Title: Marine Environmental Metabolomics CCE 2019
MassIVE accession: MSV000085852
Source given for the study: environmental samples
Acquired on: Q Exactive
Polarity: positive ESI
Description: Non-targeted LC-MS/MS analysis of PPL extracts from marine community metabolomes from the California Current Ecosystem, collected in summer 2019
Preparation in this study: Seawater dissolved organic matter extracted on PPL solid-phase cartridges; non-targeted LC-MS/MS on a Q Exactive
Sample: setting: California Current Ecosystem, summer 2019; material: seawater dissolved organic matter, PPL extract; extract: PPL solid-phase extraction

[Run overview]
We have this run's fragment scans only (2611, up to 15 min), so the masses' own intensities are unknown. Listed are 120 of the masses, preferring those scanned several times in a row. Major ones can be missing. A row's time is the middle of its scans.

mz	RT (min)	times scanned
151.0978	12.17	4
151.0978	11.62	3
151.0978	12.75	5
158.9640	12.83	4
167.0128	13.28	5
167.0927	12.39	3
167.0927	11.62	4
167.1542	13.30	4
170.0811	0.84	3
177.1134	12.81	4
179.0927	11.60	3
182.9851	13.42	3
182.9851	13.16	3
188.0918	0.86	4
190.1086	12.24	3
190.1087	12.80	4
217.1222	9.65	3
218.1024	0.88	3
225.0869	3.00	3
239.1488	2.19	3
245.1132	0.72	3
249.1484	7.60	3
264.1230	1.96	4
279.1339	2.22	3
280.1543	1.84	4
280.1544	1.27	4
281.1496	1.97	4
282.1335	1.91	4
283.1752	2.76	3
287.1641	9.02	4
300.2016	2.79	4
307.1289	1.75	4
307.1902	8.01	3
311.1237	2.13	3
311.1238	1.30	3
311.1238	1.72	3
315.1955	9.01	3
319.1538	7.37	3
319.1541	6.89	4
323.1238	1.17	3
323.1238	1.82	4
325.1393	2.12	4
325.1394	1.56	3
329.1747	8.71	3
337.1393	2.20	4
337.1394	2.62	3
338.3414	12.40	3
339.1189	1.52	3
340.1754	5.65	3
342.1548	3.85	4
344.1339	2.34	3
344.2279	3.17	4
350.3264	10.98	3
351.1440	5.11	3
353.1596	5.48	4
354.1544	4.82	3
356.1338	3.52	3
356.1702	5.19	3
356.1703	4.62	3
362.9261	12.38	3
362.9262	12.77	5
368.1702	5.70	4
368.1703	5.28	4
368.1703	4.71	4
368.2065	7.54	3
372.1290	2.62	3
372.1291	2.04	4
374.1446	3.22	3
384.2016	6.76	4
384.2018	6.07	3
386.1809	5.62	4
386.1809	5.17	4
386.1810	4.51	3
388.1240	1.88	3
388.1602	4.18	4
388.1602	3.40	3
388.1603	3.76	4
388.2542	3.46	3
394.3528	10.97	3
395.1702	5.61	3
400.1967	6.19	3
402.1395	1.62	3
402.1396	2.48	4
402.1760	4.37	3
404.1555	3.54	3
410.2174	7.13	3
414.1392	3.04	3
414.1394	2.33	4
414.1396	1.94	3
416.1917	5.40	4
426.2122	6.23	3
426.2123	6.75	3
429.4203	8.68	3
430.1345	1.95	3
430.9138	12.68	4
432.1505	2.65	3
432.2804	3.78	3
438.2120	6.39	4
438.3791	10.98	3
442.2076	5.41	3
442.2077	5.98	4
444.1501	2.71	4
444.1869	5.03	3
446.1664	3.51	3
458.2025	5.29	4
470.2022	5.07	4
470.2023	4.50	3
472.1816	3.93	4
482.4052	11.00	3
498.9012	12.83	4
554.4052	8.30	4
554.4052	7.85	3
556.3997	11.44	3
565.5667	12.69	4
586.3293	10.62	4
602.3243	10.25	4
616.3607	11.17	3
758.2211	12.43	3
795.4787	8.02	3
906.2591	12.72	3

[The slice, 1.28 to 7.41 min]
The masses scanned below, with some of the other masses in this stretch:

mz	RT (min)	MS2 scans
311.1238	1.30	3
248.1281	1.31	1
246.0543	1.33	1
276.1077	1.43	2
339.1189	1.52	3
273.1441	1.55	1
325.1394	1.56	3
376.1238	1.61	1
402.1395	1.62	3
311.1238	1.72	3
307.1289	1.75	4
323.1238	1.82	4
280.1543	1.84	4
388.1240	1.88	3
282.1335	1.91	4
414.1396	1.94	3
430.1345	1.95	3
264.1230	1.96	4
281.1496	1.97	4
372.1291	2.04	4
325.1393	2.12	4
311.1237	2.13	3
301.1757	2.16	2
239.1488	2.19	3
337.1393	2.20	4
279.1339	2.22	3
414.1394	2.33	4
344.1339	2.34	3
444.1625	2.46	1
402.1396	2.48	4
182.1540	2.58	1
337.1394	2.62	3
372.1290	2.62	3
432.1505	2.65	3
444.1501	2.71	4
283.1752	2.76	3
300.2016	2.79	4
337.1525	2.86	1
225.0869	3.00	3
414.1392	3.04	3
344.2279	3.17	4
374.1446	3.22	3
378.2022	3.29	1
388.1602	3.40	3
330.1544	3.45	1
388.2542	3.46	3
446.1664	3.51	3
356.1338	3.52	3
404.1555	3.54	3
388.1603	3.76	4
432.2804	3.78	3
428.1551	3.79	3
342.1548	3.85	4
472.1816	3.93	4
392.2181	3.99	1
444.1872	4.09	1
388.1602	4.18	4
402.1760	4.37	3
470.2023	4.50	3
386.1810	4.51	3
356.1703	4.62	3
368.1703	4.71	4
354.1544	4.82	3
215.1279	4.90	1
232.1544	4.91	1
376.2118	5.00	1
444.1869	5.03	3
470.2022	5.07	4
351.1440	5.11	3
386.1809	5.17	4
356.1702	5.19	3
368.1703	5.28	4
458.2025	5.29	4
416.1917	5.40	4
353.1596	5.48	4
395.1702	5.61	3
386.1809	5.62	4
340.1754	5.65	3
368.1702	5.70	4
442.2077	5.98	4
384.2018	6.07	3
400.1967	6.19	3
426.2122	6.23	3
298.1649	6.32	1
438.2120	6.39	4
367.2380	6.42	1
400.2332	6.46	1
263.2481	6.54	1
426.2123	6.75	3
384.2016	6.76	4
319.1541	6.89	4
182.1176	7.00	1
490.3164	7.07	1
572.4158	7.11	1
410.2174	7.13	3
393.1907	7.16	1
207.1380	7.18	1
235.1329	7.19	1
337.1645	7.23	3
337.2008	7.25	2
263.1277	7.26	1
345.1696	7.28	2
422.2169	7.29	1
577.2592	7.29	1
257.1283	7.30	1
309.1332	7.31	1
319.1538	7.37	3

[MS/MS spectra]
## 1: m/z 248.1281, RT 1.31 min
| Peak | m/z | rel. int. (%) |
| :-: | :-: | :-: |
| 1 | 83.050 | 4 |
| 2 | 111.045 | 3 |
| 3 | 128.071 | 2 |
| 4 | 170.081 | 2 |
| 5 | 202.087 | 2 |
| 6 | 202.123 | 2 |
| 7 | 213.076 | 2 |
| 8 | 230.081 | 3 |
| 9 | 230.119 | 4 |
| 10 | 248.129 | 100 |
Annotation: Ion formula C14H18NO3+; adduct and structure open. Confidence 0.99.
Peak formulas, by exact mass: 83.050 = C5H7O+; 111.045 = C6H7O2+; 128.071 = C6H10NO2+; 170.081 = C8H12NO3+ loss of C6H6; 202.087 = C12H12NO2+ loss of C2H6O; 202.123 = C13H16NO+ loss of CH2O2; 230.119 = C14H16NO2+ loss of H2O; 248.129 = precursor

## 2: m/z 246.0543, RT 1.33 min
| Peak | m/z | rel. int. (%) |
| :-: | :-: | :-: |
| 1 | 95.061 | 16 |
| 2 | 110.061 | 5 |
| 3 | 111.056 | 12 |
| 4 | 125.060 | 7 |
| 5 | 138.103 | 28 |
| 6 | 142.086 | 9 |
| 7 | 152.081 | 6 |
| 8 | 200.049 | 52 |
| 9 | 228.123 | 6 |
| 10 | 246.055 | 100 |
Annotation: Tentative composition C8H12N3O4S+. Confidence 0.89.
Peak formulas, by exact mass: 95.061 = C5H7N2+; 110.061 = C6H8NO+; 111.056 = C5H7N2O+; 125.060 = C7H9O2+; 138.103 = C7H12N3+; 142.086 = C7H12NO2+; 152.081 = C7H10N3O+ loss of CH2O3S; 200.049 = C7H10N3O2S+ loss of CH2O2; 246.055 = precursor

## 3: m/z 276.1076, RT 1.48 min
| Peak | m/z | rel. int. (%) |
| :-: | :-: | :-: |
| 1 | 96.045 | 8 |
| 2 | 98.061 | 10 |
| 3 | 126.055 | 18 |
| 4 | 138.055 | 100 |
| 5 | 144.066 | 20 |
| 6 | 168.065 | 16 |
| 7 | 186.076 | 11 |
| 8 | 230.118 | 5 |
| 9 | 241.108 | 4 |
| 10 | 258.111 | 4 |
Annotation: Ion formula C11H18NO7+; adduct and structure open. Confidence 1.00. Likely class: Organooxygen compounds.
Peak formulas, by exact mass: 96.045 = C5H6NO+; 98.061 = C5H8NO+; 126.055 = C6H8NO2+; 138.055 = C7H8NO2+; 144.066 = C6H10NO3+; 168.065 = C8H10NO3+; 186.076 = C8H12NO4+ loss of C3H6O3

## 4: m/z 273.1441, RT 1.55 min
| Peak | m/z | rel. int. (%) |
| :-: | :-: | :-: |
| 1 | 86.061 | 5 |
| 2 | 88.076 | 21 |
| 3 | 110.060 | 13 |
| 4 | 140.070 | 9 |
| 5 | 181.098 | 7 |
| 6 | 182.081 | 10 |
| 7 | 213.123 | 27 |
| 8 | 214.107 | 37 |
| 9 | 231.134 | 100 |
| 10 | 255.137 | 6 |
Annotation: Ion formula C12H21N2O5+; adduct and structure open. Confidence 0.99.
Peak formulas, by exact mass: 86.061 = C4H8NO+; 88.076 = C4H10NO+; 110.060 = C6H8NO+; 140.070 = C7H10NO2+; 181.098 = C9H13N2O2+ loss of C3H8O3; 182.081 = C9H12NO3+ loss of C3H9NO2; 213.123 = C10H17N2O3+ loss of C2H4O2; 214.107 = C10H16NO4+ loss of C2H5NO; 231.134 = C10H19N2O4+ loss of C2H2O

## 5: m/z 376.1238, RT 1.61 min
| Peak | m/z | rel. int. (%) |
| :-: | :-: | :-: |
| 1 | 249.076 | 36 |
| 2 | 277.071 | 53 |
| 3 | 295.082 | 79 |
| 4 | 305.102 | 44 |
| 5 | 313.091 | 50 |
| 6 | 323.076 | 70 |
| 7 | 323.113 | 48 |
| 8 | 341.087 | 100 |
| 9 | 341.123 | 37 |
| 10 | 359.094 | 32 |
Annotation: Ion C15H22NO10+, likely [M+NH4]+ of C15H18O10; structure open. Confidence 0.96.
Peak formulas, by exact mass: 249.076 = C13H13O5+; 277.071 = C14H13O6+; 295.082 = C14H15O7+; 323.076 = C15H15O8+ loss of 2 H2O + NH3

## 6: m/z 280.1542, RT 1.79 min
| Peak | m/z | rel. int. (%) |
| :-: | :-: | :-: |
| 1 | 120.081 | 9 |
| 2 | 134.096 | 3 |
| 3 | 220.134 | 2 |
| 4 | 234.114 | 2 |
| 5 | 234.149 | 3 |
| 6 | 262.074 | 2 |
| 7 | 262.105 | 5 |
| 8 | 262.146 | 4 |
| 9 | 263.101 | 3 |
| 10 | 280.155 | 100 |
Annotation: Ion formula C15H22NO4+; adduct and structure open. Confidence 1.00.
Peak formulas, by exact mass: 120.081 = C8H10N+; 134.096 = C9H12N+; 220.134 = C13H18NO2+ loss of C2H4O2; 234.114 = C13H16NO3+ loss of C2H6O; 234.149 = C14H20NO2+ loss of CH2O2; 280.155 = precursor

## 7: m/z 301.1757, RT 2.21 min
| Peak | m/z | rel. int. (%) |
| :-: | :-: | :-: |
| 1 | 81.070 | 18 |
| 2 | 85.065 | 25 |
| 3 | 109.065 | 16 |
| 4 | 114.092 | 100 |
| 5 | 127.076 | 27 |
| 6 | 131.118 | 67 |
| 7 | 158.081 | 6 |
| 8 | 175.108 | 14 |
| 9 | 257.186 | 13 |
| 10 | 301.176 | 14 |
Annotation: Tentative composition C14H25N2O5+. Confidence 0.86.
Peak formulas, by exact mass: 81.070 = C6H9+; 85.065 = C5H9O+; 109.065 = C7H9O+; 114.092 = C6H12NO+; 127.076 = C7H11O2+; 131.118 = C6H15N2O+; 158.081 = C7H12NO3+; 175.108 = C7H15N2O3+; 257.186 = C13H25N2O3+ loss of CO2; 301.176 = precursor

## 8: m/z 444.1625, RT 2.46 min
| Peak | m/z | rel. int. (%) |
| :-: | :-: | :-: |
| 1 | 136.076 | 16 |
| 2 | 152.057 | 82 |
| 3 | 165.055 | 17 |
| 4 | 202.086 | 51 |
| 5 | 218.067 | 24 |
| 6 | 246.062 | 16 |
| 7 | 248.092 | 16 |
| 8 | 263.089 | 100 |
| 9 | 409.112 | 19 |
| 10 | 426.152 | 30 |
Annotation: Ion C19H22N7O6+, likely [M+H]+ of C19H21N7O6; structure open. Confidence 0.94. Likely class: Carboxylic acids and derivatives.
Peak formulas, by exact mass: 136.076 = C8H10NO+; 165.055 = C9H9O3+; 202.086 = C12H12NO2+; 248.092 = C13H14NO4+; 263.089 = C10H11N6O3+

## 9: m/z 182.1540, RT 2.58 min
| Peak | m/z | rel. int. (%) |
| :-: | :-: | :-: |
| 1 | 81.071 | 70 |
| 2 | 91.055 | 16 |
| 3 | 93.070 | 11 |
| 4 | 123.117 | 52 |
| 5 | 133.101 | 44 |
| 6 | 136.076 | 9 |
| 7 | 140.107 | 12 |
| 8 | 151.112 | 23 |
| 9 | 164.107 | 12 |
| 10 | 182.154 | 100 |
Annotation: Ion formula C11H20NO+; adduct and structure open. Possibly formed in the source. Confidence 1.00.
Peak formulas, by exact mass: 81.071 = C6H9+; 91.055 = C7H7+; 93.070 = C7H9+ loss of C4H11NO; 123.117 = C9H15+ loss of C2H5NO; 140.107 = C8H14NO+ loss of C3H6; 151.112 = C10H15O+ loss of CH5N; 182.154 = precursor

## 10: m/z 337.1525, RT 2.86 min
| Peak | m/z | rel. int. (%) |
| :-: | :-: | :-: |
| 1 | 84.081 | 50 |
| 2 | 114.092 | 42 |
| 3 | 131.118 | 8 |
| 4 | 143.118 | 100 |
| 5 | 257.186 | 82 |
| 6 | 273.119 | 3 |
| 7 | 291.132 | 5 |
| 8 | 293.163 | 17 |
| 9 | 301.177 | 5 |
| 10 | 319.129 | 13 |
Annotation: Losses from the precursor: CO2 to 293.163. Low-mass fragments fit 143.118 C7H15N2O+, 131.118 C6H15N2O+, 114.092 C6H12NO+, 84.081 C5H10N+. Often a marker: 84.081 (lysine or pipecolate immonium); isomers are possible. No confident formula. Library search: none.

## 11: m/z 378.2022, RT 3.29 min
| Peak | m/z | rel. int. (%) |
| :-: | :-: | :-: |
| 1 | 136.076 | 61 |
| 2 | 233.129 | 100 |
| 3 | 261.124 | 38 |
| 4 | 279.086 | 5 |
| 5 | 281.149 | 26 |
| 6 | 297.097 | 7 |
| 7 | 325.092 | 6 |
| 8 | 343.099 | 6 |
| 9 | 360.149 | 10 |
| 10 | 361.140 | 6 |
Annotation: Low-mass fragments fit 136.076 C8H10NO+. Often a marker: 136.076 (tyrosine immonium); isomers are possible. Tentative formulas, best first: C19H28N3O5+ 0.41. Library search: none.

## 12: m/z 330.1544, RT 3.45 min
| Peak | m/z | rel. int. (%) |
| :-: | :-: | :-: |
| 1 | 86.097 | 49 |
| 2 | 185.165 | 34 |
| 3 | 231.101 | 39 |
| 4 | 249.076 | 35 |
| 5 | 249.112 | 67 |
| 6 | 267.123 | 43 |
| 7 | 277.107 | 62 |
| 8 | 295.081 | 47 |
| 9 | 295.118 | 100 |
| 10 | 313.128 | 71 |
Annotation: Ion formula C15H24NO7+; adduct and structure open. Confidence 1.00.
Peak formulas, by exact mass: 231.101 = C14H15O3+; 249.076 = C13H13O5+; 249.112 = C14H17O4+; 267.123 = C14H19O5+ loss of CH5NO2; 277.107 = C15H17O5+ loss of 2 H2O + NH3; 295.118 = C15H19O6+ loss of H2O + NH3

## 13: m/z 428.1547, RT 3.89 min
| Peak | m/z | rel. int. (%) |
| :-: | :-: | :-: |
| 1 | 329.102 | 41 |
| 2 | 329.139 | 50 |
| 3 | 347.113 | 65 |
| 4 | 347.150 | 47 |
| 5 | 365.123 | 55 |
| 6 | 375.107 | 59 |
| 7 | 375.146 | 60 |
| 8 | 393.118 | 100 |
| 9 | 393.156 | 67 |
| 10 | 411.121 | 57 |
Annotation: Ion C19H26NO10+, likely [M+NH4]+ of C19H22O10; structure open. Confidence 0.91.
Peak formulas, by exact mass: 329.102 = C18H17O6+; 347.113 = C18H19O7+; 365.123 = C18H21O8+ loss of CH5NO2

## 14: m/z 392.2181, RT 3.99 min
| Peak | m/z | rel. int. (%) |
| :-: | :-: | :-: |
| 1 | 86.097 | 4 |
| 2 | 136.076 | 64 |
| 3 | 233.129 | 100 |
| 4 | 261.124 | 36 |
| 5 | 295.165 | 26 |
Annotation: Tentatively Pro-Tyr-Ile, CCC(C)C(NC(=O)C(Cc1ccc(O)cc1)NC(=O)C1CCCN1)C(=O)O or a related isomer (C20H29N3O5, [M+H]+). Confidence 0.51.
Peak formulas, by exact mass: 136.076 = C8H10NO+; 233.129 = C13H17N2O2+; 261.124 = C14H17N2O3+; 295.165 = C15H23N2O4+ loss of C5H7NO
Chance of each structure for C20H29N3O5 [M+H]+: Pro-Tyr-Ile, CCC(C)C(NC(=O)C(Cc1ccc(O)cc1)NC(=O)C1CCCN1)C(=O)O: 0.10; Pro-Tyr-Leu, CC(C)CC(NC(=O)C(Cc1ccc(O)cc1)NC(=O)C1CCCN1)C(=O)O: 0.05; none of these: 0.85

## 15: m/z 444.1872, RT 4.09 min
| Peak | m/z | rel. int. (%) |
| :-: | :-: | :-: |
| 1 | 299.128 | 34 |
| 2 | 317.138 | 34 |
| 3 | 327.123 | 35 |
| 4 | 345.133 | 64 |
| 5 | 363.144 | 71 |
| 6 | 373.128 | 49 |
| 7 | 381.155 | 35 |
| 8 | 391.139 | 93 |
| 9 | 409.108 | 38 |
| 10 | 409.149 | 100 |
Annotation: Ion C20H30NO10+, likely [M+NH4]+ of C20H26O10; structure open. Confidence 0.98.
Peak formulas, by exact mass: 299.128 = C18H19O4+; 317.138 = C18H21O5+; 345.133 = C19H21O6+; 373.128 = C20H21O7+; 381.155 = C19H25O8+ loss of CH5NO2; 391.139 = C20H23O8+ loss of 2 H2O + NH3

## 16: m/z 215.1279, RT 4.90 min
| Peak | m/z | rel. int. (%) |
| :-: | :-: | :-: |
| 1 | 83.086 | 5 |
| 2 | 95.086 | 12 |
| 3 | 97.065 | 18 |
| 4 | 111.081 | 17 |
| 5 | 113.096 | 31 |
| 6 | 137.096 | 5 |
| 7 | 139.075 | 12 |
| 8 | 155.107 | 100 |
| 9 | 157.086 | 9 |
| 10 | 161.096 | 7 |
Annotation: Ion formula C11H19O4+; adduct and structure open. Confidence 1.00. Likely class: Keto acids and derivatives.
Peak formulas, by exact mass: 83.086 = C6H11+; 95.086 = C7H11+; 97.065 = C6H9O+; 111.081 = C7H11O+; 113.096 = C7H13O+; 137.096 = C9H13O+ loss of C2H6O3; 139.075 = C8H11O2+ loss of C3H8O2; 155.107 = C9H15O2+ loss of C2H4O2; 157.086 = C8H13O3+ loss of C3H6O; 161.096 = C11H13O+ loss of 3 H2O

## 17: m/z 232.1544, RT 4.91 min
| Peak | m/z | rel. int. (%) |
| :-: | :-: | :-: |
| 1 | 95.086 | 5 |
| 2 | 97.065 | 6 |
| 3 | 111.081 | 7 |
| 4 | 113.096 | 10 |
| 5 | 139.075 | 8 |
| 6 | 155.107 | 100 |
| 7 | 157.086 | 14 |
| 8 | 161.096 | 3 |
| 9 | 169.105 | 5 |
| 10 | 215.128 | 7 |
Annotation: Ion formula C11H22NO4+; adduct and structure open. Confidence 1.00.
Peak formulas, by exact mass: 95.086 = C7H11+; 97.065 = C6H9O+; 111.081 = C7H11O+; 113.096 = C7H13O+; 139.075 = C8H11O2+; 155.107 = C9H15O2+ loss of C2H7NO2; 157.086 = C8H13O3+ loss of C3H9NO; 215.128 = C11H19O4+ loss of NH3

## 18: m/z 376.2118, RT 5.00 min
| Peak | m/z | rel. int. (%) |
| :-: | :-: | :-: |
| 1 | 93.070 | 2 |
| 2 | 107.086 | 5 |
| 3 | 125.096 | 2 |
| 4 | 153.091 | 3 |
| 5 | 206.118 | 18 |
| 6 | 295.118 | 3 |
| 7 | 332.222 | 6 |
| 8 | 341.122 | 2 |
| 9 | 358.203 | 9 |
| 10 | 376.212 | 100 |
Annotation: Ion formula C21H30NO5+; adduct and structure open. Confidence 1.00.
Peak formulas, by exact mass: 93.070 = C7H9+; 107.086 = C8H11+; 125.096 = C8H13O+; 153.091 = C9H13O2+; 206.118 = C12H16NO2+; 332.222 = C20H30NO3+ loss of CO2; 358.203 = C21H28NO4+ loss of H2O; 376.212 = precursor

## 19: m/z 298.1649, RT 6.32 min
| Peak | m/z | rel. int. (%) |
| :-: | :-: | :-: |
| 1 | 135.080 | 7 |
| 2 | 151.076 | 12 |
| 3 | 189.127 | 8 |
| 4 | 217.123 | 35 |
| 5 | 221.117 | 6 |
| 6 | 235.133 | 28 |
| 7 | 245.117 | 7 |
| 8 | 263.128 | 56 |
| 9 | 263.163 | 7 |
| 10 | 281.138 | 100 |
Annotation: Ion C15H24NO5+, likely [M+NH4]+ of C15H20O5; structure open. Confidence 0.98.
Peak formulas, by exact mass: 135.080 = C9H11O+; 151.076 = C9H11O2+; 189.127 = C13H17O+; 217.123 = C14H17O2+; 235.133 = C14H19O3+ loss of CH5NO2; 263.128 = C15H19O4+ loss of H2O + NH3; 281.138 = C15H21O5+ loss of NH3

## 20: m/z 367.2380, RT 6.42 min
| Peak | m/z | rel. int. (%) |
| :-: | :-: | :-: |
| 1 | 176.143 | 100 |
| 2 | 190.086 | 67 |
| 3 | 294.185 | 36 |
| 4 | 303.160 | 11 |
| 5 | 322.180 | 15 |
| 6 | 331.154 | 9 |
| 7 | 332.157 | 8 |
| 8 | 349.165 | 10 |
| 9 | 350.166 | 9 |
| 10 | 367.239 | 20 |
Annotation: [M+H]+ of C23H30N2O2, probably 2-Benzyl-2-dimethylamino-1-(4-morpholinophenyl)-1-butanone, CCC(Cc1ccccc1)(C(=O)c1ccc(N2CCOCC2)cc1)N(C)C. Confidence 0.83. Likely class: Oxazinanes.
Peak formulas, by exact mass: 176.143 = C12H18N+; 190.086 = C11H12NO2+; 294.185 = C20H24NO+ loss of C3H7NO; 367.239 = precursor
Chance of each structure for C23H30N2O2 [M+H]+: 2-Benzyl-2-dimethylamino-1-(4-morpholinophenyl)-1-butanone, CCC(Cc1ccccc1)(C(=O)c1ccc(N2CCOCC2)cc1)N(C)C: 0.83; none of these: 0.17

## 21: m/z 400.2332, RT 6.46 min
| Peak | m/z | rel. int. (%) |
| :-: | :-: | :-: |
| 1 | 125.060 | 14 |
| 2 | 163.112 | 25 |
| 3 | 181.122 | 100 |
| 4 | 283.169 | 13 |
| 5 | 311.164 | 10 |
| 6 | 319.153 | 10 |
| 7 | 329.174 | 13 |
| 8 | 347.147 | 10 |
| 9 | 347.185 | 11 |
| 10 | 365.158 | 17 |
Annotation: Ion C20H34NO7+, likely [M+NH4]+ of C20H30O7; structure open. Confidence 0.93.
Peak formulas, by exact mass: 125.060 = C7H9O2+; 163.112 = C11H15O+; 181.122 = C11H17O2+

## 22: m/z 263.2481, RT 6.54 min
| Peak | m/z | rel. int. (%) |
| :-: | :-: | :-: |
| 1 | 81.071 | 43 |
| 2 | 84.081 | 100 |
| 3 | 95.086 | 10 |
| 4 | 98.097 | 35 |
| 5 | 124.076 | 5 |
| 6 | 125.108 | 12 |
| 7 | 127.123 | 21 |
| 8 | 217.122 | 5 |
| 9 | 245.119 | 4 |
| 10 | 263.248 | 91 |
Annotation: Ion formula C17H31N2+; adduct and structure open. Confidence 0.99.
Peak formulas, by exact mass: 81.071 = C6H9+; 84.081 = C5H10N+; 95.086 = C7H11+; 98.097 = C6H12N+; 125.108 = C7H13N2+; 127.123 = C7H15N2+; 263.248 = precursor

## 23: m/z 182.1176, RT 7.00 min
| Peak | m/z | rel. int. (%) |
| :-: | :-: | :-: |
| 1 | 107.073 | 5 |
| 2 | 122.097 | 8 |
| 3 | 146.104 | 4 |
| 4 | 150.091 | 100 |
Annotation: Ion C10H16NO2+, likely [M+H]+ of C10H15NO2; structure open. Confidence 0.92. Likely class: Pyridines and derivatives.
Peak formulas, by exact mass: 122.097 = C8H12N+ loss of C2H4O2; 150.091 = C9H12NO+ loss of CH4O

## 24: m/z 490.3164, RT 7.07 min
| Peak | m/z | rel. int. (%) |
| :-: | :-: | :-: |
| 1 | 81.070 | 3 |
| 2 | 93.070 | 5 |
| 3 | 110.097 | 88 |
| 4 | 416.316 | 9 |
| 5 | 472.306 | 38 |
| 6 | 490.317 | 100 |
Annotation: Ion formula C28H44NO6+; adduct and structure open. Confidence 1.00.
Peak formulas, by exact mass: 93.070 = C7H9+; 110.097 = C7H12N+; 472.306 = C28H42NO5+ loss of H2O; 490.317 = precursor

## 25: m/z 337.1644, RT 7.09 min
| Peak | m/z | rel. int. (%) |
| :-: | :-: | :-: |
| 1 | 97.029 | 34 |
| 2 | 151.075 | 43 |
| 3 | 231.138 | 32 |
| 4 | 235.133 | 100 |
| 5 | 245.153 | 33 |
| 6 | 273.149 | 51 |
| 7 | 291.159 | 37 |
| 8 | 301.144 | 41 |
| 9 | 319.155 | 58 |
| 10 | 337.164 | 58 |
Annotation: Ion formula C18H25O6+; adduct and structure open. Confidence 1.00.
Peak formulas, by exact mass: 97.029 = C5H5O2+; 151.075 = C9H11O2+; 231.138 = C15H19O2+; 235.133 = C14H19O3+; 245.153 = C16H21O2+ loss of C2H4O4; 273.149 = C17H21O3+ loss of CH2O2 + H2O; 291.159 = C17H23O4+ loss of CH2O2; 301.144 = C18H21O4+ loss of 2 H2O; 319.155 = C18H23O5+ loss of H2O; 337.164 = precursor

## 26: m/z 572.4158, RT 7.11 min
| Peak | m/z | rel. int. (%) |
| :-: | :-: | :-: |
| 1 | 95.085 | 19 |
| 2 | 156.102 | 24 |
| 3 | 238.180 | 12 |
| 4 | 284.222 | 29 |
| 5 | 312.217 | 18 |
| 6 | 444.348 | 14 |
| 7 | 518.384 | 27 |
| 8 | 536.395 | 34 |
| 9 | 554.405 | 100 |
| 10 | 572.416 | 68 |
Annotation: Ion C31H58NO8+, likely [M+H]+ of C31H57NO8; structure open. Confidence 0.80.
Peak formulas, by exact mass: 156.102 = C8H14NO2+; 238.180 = C14H24NO2+; 444.348 = C28H46NO3+; 518.384 = C31H52NO5+ loss of 3 H2O; 536.395 = C31H54NO6+ loss of 2 H2O; 554.405 = C31H56NO7+ loss of H2O; 572.416 = precursor

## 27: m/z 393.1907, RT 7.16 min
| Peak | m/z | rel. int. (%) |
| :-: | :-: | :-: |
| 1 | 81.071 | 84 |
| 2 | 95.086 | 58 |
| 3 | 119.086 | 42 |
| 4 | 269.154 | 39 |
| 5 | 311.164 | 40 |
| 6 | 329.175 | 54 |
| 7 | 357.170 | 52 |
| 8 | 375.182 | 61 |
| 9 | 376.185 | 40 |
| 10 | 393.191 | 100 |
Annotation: Ion formula C21H29O7+; adduct and structure open. Confidence 0.99.
Peak formulas, by exact mass: 81.071 = C6H9+; 95.086 = C7H11+; 119.086 = C9H11+; 269.154 = C18H21O2+; 311.164 = C20H23O3+; 329.175 = C20H25O4+ loss of CH2O2 + H2O; 357.170 = C21H25O5+ loss of 2 H2O; 375.182 = C21H27O6+ loss of H2O; 393.191 = precursor

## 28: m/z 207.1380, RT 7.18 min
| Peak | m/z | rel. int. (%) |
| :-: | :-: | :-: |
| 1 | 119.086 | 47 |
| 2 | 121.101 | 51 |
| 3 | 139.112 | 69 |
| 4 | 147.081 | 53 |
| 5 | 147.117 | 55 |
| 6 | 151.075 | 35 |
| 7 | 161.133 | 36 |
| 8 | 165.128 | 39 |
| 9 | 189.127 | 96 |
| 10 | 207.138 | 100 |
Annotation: Ion formula C13H19O2+; adduct and structure open. Confidence 1.00.
Peak formulas, by exact mass: 119.086 = C9H11+ loss of C4H8O2; 121.101 = C9H13+ loss of C4H6O2; 139.112 = C9H15O+ loss of C4H4O; 147.081 = C10H11O+ loss of C3H8O; 147.117 = C11H15+ loss of C2H4O2; 151.075 = C9H11O2+ loss of C4H8; 161.133 = C12H17+ loss of CH2O2; 165.128 = C11H17O+ loss of C2H2O; 189.127 = C13H17O+ loss of H2O; 207.138 = precursor

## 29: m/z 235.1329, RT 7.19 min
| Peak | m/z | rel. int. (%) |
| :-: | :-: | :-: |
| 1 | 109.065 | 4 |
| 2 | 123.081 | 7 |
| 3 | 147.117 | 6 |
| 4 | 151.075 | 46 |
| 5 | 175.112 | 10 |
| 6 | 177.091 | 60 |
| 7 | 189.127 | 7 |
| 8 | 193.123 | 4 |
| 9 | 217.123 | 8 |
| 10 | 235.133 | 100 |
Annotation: Ion formula C14H19O3+; adduct and structure open. Confidence 1.00.
Peak formulas, by exact mass: 109.065 = C7H9O+; 123.081 = C8H11O+; 147.117 = C11H15+ loss of C3H4O3; 151.075 = C9H11O2+ loss of C5H8O; 175.112 = C12H15O+ loss of C2H4O2; 177.091 = C11H13O2+ loss of C3H6O; 189.127 = C13H17O+ loss of CH2O2; 193.123 = C12H17O2+ loss of C2H2O; 217.123 = C14H17O2+ loss of H2O; 235.133 = precursor

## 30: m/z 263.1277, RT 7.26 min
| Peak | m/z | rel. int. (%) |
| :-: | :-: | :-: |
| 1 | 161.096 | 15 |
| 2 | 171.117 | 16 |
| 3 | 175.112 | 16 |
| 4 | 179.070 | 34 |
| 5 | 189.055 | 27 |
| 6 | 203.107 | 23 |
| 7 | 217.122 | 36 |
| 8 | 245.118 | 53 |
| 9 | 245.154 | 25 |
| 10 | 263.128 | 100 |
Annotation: Ion formula C15H19O4+; adduct and structure open. Confidence 1.00.
Peak formulas, by exact mass: 161.096 = C11H13O+; 171.117 = C13H15+ loss of C2H4O4; 175.112 = C12H15O+ loss of C3H4O3; 179.070 = C10H11O3+ loss of C5H8O; 189.055 = C11H9O3+ loss of C4H10O; 203.107 = C13H15O2+ loss of C2H4O2; 217.122 = C14H17O2+ loss of CH2O2; 245.118 = C15H17O3+ loss of H2O; 263.128 = precursor

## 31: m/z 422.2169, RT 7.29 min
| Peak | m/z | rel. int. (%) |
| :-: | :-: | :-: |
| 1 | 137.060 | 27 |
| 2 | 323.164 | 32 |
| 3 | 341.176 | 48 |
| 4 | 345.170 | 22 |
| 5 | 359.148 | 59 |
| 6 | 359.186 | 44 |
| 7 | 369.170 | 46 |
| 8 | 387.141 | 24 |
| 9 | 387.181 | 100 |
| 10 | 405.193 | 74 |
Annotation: Ion C22H32NO7+, likely [M+NH4]+ of C22H28O7; structure open. Confidence 0.93.
Peak formulas, by exact mass: 137.060 = C8H9O2+; 323.164 = C21H23O3+; 341.176 = C21H25O4+; 345.170 = C20H25O5+ loss of C2H7NO2; 359.186 = C21H27O5+ loss of CH5NO2; 387.181 = C22H27O6+ loss of H2O + NH3; 405.193 = C22H29O7+ loss of NH3

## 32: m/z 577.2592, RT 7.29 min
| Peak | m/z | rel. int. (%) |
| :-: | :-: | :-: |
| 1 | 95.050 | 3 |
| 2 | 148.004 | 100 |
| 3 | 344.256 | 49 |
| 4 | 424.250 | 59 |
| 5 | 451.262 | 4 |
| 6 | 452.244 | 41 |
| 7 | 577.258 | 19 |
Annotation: Tentative composition C24H46N2NaO8S2+. Confidence 0.61.
Peak formulas, by exact mass: 344.256 = C20H35NNaO2+; 424.250 = C21H39NNaO4S+; 451.262 = C22H40N2NaO4S+; 577.258 = precursor

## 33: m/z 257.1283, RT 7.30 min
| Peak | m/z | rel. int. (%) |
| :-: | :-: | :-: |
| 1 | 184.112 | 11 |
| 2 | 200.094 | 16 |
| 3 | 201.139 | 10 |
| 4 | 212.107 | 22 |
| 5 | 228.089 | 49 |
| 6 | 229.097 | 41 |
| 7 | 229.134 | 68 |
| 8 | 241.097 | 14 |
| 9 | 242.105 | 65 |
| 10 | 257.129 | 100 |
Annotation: Ion formula C15H17N2O2+; adduct and structure open. Confidence 1.00.
Peak formulas, by exact mass: 184.112 = C13H14N+ loss of C2H3NO2; 200.094 = C12H12N2O+•; 201.139 = C13H17N2+ loss of C2O2; 212.107 = C14H14NO+ loss of CH3NO; 229.097 = C13H13N2O2+ loss of C2H4; 229.134 = C14H17N2O+ loss of CO; 241.097 = C14H13N2O2+ loss of CH4; 242.105 = C14H14N2O2+•; 257.129 = precursor

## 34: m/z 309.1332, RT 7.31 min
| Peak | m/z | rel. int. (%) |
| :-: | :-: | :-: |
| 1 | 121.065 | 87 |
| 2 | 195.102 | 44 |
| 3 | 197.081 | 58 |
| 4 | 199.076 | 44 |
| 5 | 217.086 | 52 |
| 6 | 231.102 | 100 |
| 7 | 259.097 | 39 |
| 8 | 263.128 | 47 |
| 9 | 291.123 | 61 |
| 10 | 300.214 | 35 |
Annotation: Ion C16H21O6+, likely [M+H]+ of C16H20O6; structure open. Confidence 0.91.
Peak formulas, by exact mass: 121.065 = C8H9O+; 195.102 = C11H15O3+; 197.081 = C10H13O4+; 199.076 = C13H11O2+; 217.086 = C13H13O3+ loss of C3H8O3; 231.102 = C14H15O3+ loss of C2H6O3; 259.097 = C15H15O4+; 263.128 = C15H19O4+ loss of CH2O2; 291.123 = C16H19O5+ loss of H2O

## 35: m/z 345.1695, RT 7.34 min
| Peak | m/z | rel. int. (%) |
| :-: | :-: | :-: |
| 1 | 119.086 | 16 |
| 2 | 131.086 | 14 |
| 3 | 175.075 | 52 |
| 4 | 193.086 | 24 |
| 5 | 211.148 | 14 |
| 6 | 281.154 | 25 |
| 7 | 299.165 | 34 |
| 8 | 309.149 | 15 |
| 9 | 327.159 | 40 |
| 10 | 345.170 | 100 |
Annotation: Ion formula C20H25O5+; adduct and structure open. Confidence 1.00.
Peak formulas, by exact mass: 119.086 = C9H11+; 131.086 = C10H11+; 175.075 = C11H11O2+; 193.086 = C11H13O3+; 211.148 = C16H19+; 281.154 = C19H21O2+ loss of CH2O2 + H2O; 299.165 = C19H23O3+ loss of CH2O2; 309.149 = C20H21O3+ loss of 2 H2O; 327.159 = C20H23O4+ loss of H2O; 345.170 = precursor

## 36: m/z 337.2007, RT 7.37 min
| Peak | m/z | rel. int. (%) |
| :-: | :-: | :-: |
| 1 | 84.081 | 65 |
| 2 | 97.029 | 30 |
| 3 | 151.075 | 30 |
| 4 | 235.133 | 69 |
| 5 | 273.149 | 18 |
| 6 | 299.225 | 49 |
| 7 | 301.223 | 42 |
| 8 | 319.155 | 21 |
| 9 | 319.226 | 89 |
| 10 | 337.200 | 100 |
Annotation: Low-mass fragments fit 97.029 C5H5O2+, 84.081 C5H10N+. Often a marker: 84.081 (lysine or pipecolate immonium); isomers are possible. No confident formula. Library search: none.

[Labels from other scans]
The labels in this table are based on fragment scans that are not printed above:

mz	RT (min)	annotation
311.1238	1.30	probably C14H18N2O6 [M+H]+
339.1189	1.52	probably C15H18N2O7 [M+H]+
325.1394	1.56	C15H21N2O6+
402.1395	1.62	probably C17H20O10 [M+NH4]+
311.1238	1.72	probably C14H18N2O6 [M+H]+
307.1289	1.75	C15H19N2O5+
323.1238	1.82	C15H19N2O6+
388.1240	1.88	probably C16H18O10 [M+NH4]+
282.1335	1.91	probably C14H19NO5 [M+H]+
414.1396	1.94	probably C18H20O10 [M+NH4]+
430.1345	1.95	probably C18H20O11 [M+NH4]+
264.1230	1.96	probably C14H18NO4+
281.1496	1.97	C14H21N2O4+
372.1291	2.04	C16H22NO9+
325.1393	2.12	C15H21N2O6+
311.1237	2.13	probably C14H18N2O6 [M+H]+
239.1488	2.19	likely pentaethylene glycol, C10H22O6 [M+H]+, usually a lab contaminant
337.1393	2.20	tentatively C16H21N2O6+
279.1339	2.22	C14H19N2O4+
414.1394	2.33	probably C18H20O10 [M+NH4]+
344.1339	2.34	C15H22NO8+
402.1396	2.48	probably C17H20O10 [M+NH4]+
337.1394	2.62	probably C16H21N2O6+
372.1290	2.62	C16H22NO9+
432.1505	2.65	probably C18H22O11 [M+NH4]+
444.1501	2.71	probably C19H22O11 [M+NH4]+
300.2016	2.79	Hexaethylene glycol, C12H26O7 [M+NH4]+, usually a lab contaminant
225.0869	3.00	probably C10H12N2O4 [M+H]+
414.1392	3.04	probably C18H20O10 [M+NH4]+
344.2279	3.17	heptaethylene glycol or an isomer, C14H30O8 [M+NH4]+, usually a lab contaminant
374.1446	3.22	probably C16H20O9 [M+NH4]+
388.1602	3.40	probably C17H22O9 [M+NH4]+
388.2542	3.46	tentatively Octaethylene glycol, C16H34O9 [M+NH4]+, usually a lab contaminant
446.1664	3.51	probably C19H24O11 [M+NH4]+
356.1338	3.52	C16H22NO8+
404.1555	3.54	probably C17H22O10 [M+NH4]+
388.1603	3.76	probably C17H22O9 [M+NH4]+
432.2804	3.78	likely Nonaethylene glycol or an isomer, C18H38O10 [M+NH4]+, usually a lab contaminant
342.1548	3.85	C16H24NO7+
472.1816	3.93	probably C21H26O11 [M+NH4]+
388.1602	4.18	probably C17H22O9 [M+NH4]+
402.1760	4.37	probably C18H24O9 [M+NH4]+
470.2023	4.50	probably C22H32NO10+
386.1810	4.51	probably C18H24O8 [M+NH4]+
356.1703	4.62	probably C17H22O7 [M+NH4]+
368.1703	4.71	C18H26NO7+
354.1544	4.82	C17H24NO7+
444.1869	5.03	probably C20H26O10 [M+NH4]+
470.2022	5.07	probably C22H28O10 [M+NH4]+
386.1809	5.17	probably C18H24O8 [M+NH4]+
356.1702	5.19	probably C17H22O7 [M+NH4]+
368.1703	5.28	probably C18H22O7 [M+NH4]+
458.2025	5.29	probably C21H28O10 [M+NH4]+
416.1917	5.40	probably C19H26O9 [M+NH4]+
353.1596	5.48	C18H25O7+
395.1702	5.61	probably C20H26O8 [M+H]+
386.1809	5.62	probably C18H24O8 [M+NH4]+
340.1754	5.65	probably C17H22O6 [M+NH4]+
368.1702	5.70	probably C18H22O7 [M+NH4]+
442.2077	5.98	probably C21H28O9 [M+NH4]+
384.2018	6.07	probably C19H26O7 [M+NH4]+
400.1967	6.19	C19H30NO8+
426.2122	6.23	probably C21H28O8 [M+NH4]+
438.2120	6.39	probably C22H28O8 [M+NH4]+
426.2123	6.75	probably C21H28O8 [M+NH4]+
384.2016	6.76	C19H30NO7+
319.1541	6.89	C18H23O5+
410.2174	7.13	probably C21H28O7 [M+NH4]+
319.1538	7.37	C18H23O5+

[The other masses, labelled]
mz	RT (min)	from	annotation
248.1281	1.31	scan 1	C14H18NO3+
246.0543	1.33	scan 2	tentatively C8H12N3O4S+
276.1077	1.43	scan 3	C11H18NO7+
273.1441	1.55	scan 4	C12H21N2O5+
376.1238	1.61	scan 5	probably C15H18O10 [M+NH4]+
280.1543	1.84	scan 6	C15H22NO4+
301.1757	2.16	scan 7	tentatively C14H25N2O5+
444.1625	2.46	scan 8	probably C19H21N7O6 [M+H]+
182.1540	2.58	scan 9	C11H20NO+
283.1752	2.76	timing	probably [M+H]+ of the molecule that gives 300.2016 (Hexaethylene glycol), usually a lab contaminant
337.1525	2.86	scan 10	not assigned
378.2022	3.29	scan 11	not assigned
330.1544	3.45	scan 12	C15H24NO7+
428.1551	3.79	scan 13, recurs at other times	probably C19H22O10 [M+NH4]+ (perhaps background, or a peak's tail)
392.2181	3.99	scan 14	tentatively Pro-Tyr-Ile or an isomer, C20H29N3O5 [M+H]+
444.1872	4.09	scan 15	probably C20H26O10 [M+NH4]+
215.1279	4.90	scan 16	C11H19O4+
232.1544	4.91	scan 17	C11H22NO4+
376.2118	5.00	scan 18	C21H30NO5+
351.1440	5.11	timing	probably [M+H-H2O]+ of the molecule that gives 386.1809 (C18H24O8)
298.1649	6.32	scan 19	probably C15H20O5 [M+NH4]+
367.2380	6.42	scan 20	likely 2-Benzyl-2-dimethylamino-1-(4-morpholinophenyl)-1-butanone, C23H30N2O2 [M+H]+, usually a lab contaminant
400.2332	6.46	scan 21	probably C20H30O7 [M+NH4]+
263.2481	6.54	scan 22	C17H31N2+
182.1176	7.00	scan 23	probably C10H15NO2 [M+H]+
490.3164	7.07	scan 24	C28H44NO6+
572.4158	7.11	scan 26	probably C31H57NO8 [M+H]+
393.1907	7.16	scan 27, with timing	probably [M+H]+ of the molecule that gives 410.2174 (C21H28O7)
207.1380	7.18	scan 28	C13H19O2+
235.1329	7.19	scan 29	C14H19O3+
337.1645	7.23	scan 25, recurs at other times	C18H25O6+ (perhaps background, or a peak's tail)
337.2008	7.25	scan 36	not assigned
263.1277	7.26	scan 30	C15H19O4+
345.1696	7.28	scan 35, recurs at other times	C20H25O5+ (perhaps background, or a peak's tail)
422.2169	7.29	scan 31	probably C22H28O7 [M+NH4]+
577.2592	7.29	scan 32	tentatively C24H46N2NaO8S2+
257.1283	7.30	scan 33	C15H17N2O2+
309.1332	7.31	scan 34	probably C16H20O6 [M+H]+

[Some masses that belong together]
- At 2.79 min, 2 masses probably come from one molecule, Hexaethylene glycol (C12H26O7), usually a lab contaminant: 300.2016 [M+NH4]+ and 283.1752 [M+H]+.
- At 5.17 min, 2 masses probably come from one molecule, C18H24O8: 386.1809 [M+NH4]+ and 351.1440 [M+H-H2O]+.
- At 7.13 min, 2 masses probably come from one molecule, C21H28O7: 410.2174 [M+NH4]+ and 393.1907 [M+H]+.